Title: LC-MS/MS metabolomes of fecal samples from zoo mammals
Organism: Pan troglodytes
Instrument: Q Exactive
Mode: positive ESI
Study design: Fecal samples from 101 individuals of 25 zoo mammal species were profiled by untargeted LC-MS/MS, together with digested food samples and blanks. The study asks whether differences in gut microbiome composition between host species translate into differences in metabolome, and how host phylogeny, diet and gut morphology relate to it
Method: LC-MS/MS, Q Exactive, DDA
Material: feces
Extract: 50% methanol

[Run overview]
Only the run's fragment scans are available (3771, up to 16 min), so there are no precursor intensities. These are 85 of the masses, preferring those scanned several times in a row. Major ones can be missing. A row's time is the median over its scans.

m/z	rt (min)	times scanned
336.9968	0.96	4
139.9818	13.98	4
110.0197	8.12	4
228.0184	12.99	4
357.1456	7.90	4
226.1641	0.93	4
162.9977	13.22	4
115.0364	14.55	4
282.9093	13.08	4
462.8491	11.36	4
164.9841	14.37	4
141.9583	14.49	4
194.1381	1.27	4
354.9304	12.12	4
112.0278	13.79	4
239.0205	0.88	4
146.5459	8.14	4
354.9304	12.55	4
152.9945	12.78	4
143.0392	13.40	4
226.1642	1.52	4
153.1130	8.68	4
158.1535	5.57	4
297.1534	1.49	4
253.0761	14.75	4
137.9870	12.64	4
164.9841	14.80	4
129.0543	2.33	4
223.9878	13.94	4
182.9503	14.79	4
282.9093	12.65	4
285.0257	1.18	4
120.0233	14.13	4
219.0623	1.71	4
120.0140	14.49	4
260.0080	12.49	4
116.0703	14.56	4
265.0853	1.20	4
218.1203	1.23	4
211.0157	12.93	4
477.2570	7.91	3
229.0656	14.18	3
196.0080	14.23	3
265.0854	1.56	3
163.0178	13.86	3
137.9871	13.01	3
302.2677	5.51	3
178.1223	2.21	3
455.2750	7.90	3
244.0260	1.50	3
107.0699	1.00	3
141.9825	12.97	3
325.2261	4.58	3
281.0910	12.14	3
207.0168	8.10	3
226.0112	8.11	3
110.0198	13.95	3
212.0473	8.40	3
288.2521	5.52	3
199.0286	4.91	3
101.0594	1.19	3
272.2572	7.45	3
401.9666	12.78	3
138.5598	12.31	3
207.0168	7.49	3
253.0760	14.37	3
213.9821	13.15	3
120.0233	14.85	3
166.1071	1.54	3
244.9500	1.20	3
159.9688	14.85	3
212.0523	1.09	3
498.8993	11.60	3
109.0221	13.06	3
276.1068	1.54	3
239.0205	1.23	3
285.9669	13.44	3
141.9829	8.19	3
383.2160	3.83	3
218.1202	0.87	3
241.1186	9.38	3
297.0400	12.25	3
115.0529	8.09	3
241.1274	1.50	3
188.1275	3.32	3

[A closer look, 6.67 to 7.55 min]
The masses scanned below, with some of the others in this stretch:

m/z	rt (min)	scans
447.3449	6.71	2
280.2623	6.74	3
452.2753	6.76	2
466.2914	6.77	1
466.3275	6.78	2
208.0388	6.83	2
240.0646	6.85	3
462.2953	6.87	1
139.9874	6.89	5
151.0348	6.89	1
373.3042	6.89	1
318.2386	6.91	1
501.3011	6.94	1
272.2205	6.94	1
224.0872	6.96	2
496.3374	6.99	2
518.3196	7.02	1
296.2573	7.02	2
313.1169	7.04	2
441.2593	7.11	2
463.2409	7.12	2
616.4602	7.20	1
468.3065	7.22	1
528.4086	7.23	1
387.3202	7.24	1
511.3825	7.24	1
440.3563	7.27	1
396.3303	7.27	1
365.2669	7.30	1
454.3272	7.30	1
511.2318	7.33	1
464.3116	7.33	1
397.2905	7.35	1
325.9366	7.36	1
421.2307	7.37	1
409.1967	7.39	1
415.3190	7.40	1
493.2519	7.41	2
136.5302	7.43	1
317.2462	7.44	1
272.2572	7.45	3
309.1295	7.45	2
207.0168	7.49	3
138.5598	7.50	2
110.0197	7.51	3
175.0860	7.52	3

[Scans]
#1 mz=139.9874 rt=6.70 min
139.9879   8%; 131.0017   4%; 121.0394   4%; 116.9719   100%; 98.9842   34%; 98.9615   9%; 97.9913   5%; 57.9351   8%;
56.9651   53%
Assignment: Likely inorganic or metal-containing ion. Confidence 0.80.

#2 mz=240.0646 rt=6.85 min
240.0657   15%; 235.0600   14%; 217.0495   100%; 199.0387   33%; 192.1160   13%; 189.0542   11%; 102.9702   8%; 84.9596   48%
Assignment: Reads as calcium adduct ion (CaC8H14N3O3+). Confidence 0.84.

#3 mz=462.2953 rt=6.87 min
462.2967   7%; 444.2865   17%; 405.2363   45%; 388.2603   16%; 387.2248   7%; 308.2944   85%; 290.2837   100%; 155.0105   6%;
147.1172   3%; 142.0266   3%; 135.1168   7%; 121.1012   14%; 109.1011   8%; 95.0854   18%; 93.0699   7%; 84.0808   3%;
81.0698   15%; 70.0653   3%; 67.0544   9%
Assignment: Probably LPE O-18:3, C23H44NO6P, as [M+H]+. Confidence 0.82.
Fragment ions:
462.2967 = precursor
444.2865 = C23H43NO5P+ (loss of H2O)
388.2603 = C20H39NO4P+ (loss of C3H6O2)
308.2944 = C20H38NO+
290.2837 = C20H36N+
155.0105 = C3H8O5P+
135.1168 = C10H15+
121.1012 = C9H13+
109.1011 = C8H13+
95.0854 = C7H11+
93.0699 = C7H9+
81.0698 = C6H9+
67.0544 = C5H7+

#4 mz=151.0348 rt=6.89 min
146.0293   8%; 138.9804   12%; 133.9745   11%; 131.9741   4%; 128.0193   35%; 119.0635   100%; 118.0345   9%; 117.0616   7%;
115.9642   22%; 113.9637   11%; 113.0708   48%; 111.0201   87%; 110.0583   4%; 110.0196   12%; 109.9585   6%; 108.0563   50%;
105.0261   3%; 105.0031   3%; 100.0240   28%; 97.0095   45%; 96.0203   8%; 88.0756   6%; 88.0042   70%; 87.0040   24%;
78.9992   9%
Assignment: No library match. No confident formula.

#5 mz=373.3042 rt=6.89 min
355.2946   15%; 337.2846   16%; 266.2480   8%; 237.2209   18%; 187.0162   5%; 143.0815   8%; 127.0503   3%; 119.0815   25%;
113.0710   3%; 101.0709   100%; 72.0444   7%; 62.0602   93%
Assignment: Ion C20H41N2O4+, likely [M+H]+ of C20H40N2O4; structure open. Confidence 0.99. Class: Carboxylic acids and derivatives.
Fragment ions:
355.2946 = C20H39N2O3+ (loss of H2O)
337.2846 = C20H37N2O2+ (loss of 2 H2O)
266.2480 = C17H32NO+
237.2209 = C16H29O+
143.0815 = C6H11N2O2+
119.0815 = C4H11N2O2+
101.0709 = C4H9N2O+
72.0444 = C3H6NO+
62.0602 = C2H8NO+
Possible structures for C20H40N2O4 [M+H]+ (probability):
CCCCCCCCCCCCCC(O)CC(=O)NCC(=O)NCCO (in silico): 0.20
not listed: 0.80

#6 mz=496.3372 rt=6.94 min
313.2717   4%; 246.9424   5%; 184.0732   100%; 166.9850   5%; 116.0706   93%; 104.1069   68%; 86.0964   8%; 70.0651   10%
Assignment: Lipid: LPC 16:0 (C24H50NO7P, [M+H]+). The spectrum gives chain length, not branching or attachment site.
Fragment ions:
184.0732 = C5H15NO4P+
116.0706 = C5H10NO2+
104.1069 = C5H14NO+
86.0964 = C5H12N+
70.0651 = C4H8N+

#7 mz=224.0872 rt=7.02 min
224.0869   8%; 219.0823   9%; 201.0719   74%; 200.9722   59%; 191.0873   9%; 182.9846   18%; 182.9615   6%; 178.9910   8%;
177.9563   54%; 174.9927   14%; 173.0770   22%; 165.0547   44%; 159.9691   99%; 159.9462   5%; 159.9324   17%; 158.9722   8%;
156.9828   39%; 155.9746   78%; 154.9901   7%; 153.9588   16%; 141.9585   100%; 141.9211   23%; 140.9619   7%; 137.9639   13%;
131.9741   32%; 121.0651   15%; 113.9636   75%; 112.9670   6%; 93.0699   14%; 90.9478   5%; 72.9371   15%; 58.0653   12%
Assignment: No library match. No confident formula. Low-mass fragments fit 121.0651 C8H9O+, 58.0653 C3H8N+.

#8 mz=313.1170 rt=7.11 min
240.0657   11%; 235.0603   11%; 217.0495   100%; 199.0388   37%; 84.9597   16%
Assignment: Best formula C17H16N2O4 as [M+H]+; not identified further.
Fragment ions:
240.0657 = C14H10NO3+ (loss of C3H7NO)
217.0495 = C12H9O4+ (loss of C5H8N2)
199.0388 = C12H7O3+

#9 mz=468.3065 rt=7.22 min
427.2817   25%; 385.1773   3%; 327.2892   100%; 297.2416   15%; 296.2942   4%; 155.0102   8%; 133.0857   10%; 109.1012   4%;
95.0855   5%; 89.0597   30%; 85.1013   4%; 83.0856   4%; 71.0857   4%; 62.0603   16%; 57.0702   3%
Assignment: lysophosphatidylethanolamine; LPE 17:0; C22H46NO7P; [M+H]+.
Fragment ions:
427.2817 = C20H44O7P+ (loss of C2H3N)
327.2892 = C20H39O3+
297.2416 = C18H33O3+
155.0102 = C3H8O5P+
133.0857 = C6H13O3+
109.1012 = C8H13+
95.0855 = C7H11+
89.0597 = C4H9O2+
71.0857 = C5H11+
62.0603 = C2H8NO+

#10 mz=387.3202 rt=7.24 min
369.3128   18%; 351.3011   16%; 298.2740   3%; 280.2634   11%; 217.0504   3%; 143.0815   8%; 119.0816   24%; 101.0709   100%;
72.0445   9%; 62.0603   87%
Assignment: Ion C21H43N2O4+, likely [M+H]+ of C21H42N2O4; structure open. Confidence 1.00. Class: Carboxylic acids and derivatives.
Fragment ions:
351.3011 = C21H39N2O2+ (loss of 2 H2O)
280.2634 = C18H34NO+
143.0815 = C6H11N2O2+
119.0816 = C4H11N2O2+
101.0709 = C4H9N2O+
72.0445 = C3H6NO+
62.0603 = C2H8NO+

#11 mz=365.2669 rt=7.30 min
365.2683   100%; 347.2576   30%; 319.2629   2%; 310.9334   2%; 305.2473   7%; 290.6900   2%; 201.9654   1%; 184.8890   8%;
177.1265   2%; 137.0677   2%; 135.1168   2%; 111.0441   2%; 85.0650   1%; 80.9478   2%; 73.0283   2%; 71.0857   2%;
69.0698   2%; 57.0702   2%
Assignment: Tentative composition C22H37O4+. Confidence 0.71.
Fragment ions:
365.2683 = precursor
347.2576 = C22H35O3+ (loss of H2O)
319.2629 = C21H35O2+ (loss of CH2O2)
305.2473 = C20H33O2+ (loss of C2H4O2)
177.1265 = C12H17O+
135.1168 = C10H15+
111.0441 = C6H7O2+
85.0650 = C5H9O+
73.0283 = C3H5O2+
71.0857 = C5H11+
69.0698 = C5H9+
57.0702 = C4H9+

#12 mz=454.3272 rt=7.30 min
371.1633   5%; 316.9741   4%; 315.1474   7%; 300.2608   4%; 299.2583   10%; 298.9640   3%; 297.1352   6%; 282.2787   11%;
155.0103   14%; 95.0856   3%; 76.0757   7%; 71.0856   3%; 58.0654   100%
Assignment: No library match. Tentative formulas, best first: C22H49NO6P+, score 0.58. Top candidate: [M+H]+ of C22H48NO6P. Under C22H49NO6P+: fragment formulas: 299.2583 C18H35O3+, 282.2787 C18H36NO+, 155.0103 C3H8O5P+, 76.0757 C3H10NO+, 58.0654 C3H8N+.

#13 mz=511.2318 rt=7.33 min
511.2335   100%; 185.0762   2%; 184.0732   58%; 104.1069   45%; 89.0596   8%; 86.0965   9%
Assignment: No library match. Tentative formulas, best first: C30H31N4O4+, score 0.13. Low-mass fragments fit 104.1069 C5H14NO+, 89.0596 C4H9O2+, 86.0965 C5H12N+. Commonly read as 104.1069 (choline), though other structures fit.

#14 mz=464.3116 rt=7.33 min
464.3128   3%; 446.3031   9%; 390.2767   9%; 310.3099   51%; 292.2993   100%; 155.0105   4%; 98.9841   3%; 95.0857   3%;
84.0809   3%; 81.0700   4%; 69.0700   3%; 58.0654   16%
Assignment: Ion C23H47NO6P+, likely [M+H]+ of C23H46NO6P; structure open. Confidence 0.97. Class: Glycerophospholipids.
Fragment ions:
464.3128 = precursor
446.3031 = C23H45NO5P+ (loss of H2O)
390.2767 = C20H41NO4P+ (loss of C3H6O2)
310.3099 = C20H40NO+
292.2993 = C20H38N+
155.0105 = C3H8O5P+
58.0654 = C3H8N+
Possible structures for C23H46NO6P [M+H]+ (probability):
CCCCCC=CCC=CCCCCCCCCNCCOP(=O)(O)OCC(O)CO (in silico): 0.13
not listed: 0.87

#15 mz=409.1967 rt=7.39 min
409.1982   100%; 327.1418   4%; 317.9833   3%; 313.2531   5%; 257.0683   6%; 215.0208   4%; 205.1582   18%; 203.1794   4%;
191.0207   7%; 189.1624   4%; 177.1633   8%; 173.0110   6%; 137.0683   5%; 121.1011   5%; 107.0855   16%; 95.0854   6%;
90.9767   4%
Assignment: Composition C23H30NaO5+; not identified further. Another ion of the same compound would help confirm this. Confidence 0.94.
Fragment ions:
409.1982 = precursor
205.1582 = C14H21O+
203.1794 = C15H23+
177.1633 = C13H21+
121.1011 = C9H13+
107.0855 = C8H11+
95.0854 = C7H11+

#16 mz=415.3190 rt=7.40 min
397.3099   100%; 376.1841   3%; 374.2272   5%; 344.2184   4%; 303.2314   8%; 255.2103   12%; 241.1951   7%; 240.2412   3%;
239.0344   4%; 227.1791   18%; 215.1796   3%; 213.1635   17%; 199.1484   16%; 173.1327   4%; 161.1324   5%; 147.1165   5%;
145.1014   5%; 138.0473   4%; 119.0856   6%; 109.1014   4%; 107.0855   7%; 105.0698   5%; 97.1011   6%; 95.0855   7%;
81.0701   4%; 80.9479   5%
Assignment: Composition C27H43O3+; not identified further. Confidence 0.97. Class: Steroids and steroid derivatives. A better scan would help confirm this.
Fragment ions:
397.3099 = C27H41O2+ (loss of H2O)
303.2314 = C20H31O2+
255.2103 = C19H27+
241.1951 = C18H25+
227.1791 = C17H23+
213.1635 = C16H21+
199.1484 = C15H19+
173.1327 = C13H17+
161.1324 = C12H17+
147.1165 = C11H15+
145.1014 = C11H13+
119.0856 = C9H11+
109.1014 = C8H13+
107.0855 = C8H11+
105.0698 = C8H9+
97.1011 = C7H13+
95.0855 = C7H11+

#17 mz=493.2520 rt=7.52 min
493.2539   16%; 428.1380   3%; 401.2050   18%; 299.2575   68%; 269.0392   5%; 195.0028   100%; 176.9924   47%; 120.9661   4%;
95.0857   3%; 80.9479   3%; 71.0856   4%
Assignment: [M+Na]+ of LPG 15:0, C21H43O9P. Confidence 0.93.
Fragment ions:
493.2539 = precursor
401.2050 = C18H35NaO6P+ (loss of C3H8O3)
299.2575 = C18H35O3+
269.0392 = C6H15NaO8P+
195.0028 = C3H9NaO6P+
176.9924 = C3H7NaO5P+
71.0856 = C5H11+

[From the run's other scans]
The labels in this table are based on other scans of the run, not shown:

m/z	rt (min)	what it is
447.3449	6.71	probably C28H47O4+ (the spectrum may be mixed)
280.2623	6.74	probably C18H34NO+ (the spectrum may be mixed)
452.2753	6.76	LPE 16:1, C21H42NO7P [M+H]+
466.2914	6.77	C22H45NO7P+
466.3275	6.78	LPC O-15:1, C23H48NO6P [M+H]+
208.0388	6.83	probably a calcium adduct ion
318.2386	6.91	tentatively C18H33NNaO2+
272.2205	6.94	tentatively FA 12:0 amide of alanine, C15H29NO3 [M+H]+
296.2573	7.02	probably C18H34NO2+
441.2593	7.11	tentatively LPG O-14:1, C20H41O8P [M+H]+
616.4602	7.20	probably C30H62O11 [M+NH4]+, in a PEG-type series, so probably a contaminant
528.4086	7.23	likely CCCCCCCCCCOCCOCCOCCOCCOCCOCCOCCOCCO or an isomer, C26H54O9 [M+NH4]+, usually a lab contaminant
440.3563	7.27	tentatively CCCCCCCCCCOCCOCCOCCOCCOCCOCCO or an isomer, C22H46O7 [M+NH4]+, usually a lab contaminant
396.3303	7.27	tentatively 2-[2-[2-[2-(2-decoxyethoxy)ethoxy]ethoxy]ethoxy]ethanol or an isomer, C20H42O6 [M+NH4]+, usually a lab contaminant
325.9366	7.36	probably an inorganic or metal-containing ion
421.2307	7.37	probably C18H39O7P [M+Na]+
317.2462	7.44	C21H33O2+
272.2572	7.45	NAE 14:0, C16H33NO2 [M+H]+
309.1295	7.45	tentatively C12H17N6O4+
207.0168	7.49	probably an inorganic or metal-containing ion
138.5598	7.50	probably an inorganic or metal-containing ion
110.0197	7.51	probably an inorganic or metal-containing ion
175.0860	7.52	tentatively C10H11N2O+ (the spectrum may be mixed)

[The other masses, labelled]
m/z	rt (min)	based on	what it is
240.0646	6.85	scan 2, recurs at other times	probably a calcium adduct ion (perhaps background, or a peak's tail)
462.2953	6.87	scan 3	likely LPE O-18:3, C23H44NO6P [M+H]+
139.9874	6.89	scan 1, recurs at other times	probably an inorganic or metal-containing ion (perhaps background, or a peak's tail)
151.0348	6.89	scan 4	unlabelled
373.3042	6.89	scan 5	probably C20H40N2O4 [M+H]+
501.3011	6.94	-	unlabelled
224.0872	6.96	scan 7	unlabelled
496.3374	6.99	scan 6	LPC 16:0, C24H50NO7P [M+H]+
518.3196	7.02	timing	probably [M+Na]+ of the molecule that gives 496.3374 (LPC 16:0)
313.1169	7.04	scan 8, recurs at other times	probably C17H16N2O4 [M+H]+ (perhaps background, or a peak's tail)
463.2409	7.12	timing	probably [M+Na]+ of the molecule that gives 441.2593 (tentatively LPG O-14:1)
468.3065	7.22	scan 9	LPE 17:0, C22H46NO7P [M+H]+
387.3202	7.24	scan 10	probably C21H42N2O4 [M+H]+
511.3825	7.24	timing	probably [M+H]+ of the molecule that gives 528.4086 (likely CCCCCCCCCCOCCOCCOCCOCCOCCOCCOCCOCCO or an isomer), usually a lab contaminant
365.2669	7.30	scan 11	tentatively C22H37O4+
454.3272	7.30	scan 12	unlabelled
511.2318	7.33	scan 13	unlabelled
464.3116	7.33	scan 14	probably C23H46NO6P [M+H]+
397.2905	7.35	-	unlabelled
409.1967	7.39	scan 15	probably C23H30NaO5+
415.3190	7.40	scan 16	probably C27H43O3+
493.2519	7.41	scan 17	LPG 15:0, C21H43O9P [M+Na]+
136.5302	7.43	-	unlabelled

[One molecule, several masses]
- At 6.99 min, 2 masses probably come from one molecule, LPC 16:0 (C24H50NO7P): 496.3374 [M+H]+ and 518.3196 [M+Na]+.
- At 7.11 min, 2 masses probably come from one molecule, tentatively LPG O-14:1 (C20H41O8P): 441.2593 [M+H]+ and 463.2409 [M+Na]+.
- At 7.23 min, 2 masses probably come from one molecule, likely CCCCCCCCCCOCCOCCOCCOCCOCCOCCOCCOCCO or an isomer (C26H54O9), usually a lab contaminant: 528.4086 [M+NH4]+ and 511.3825 [M+H]+.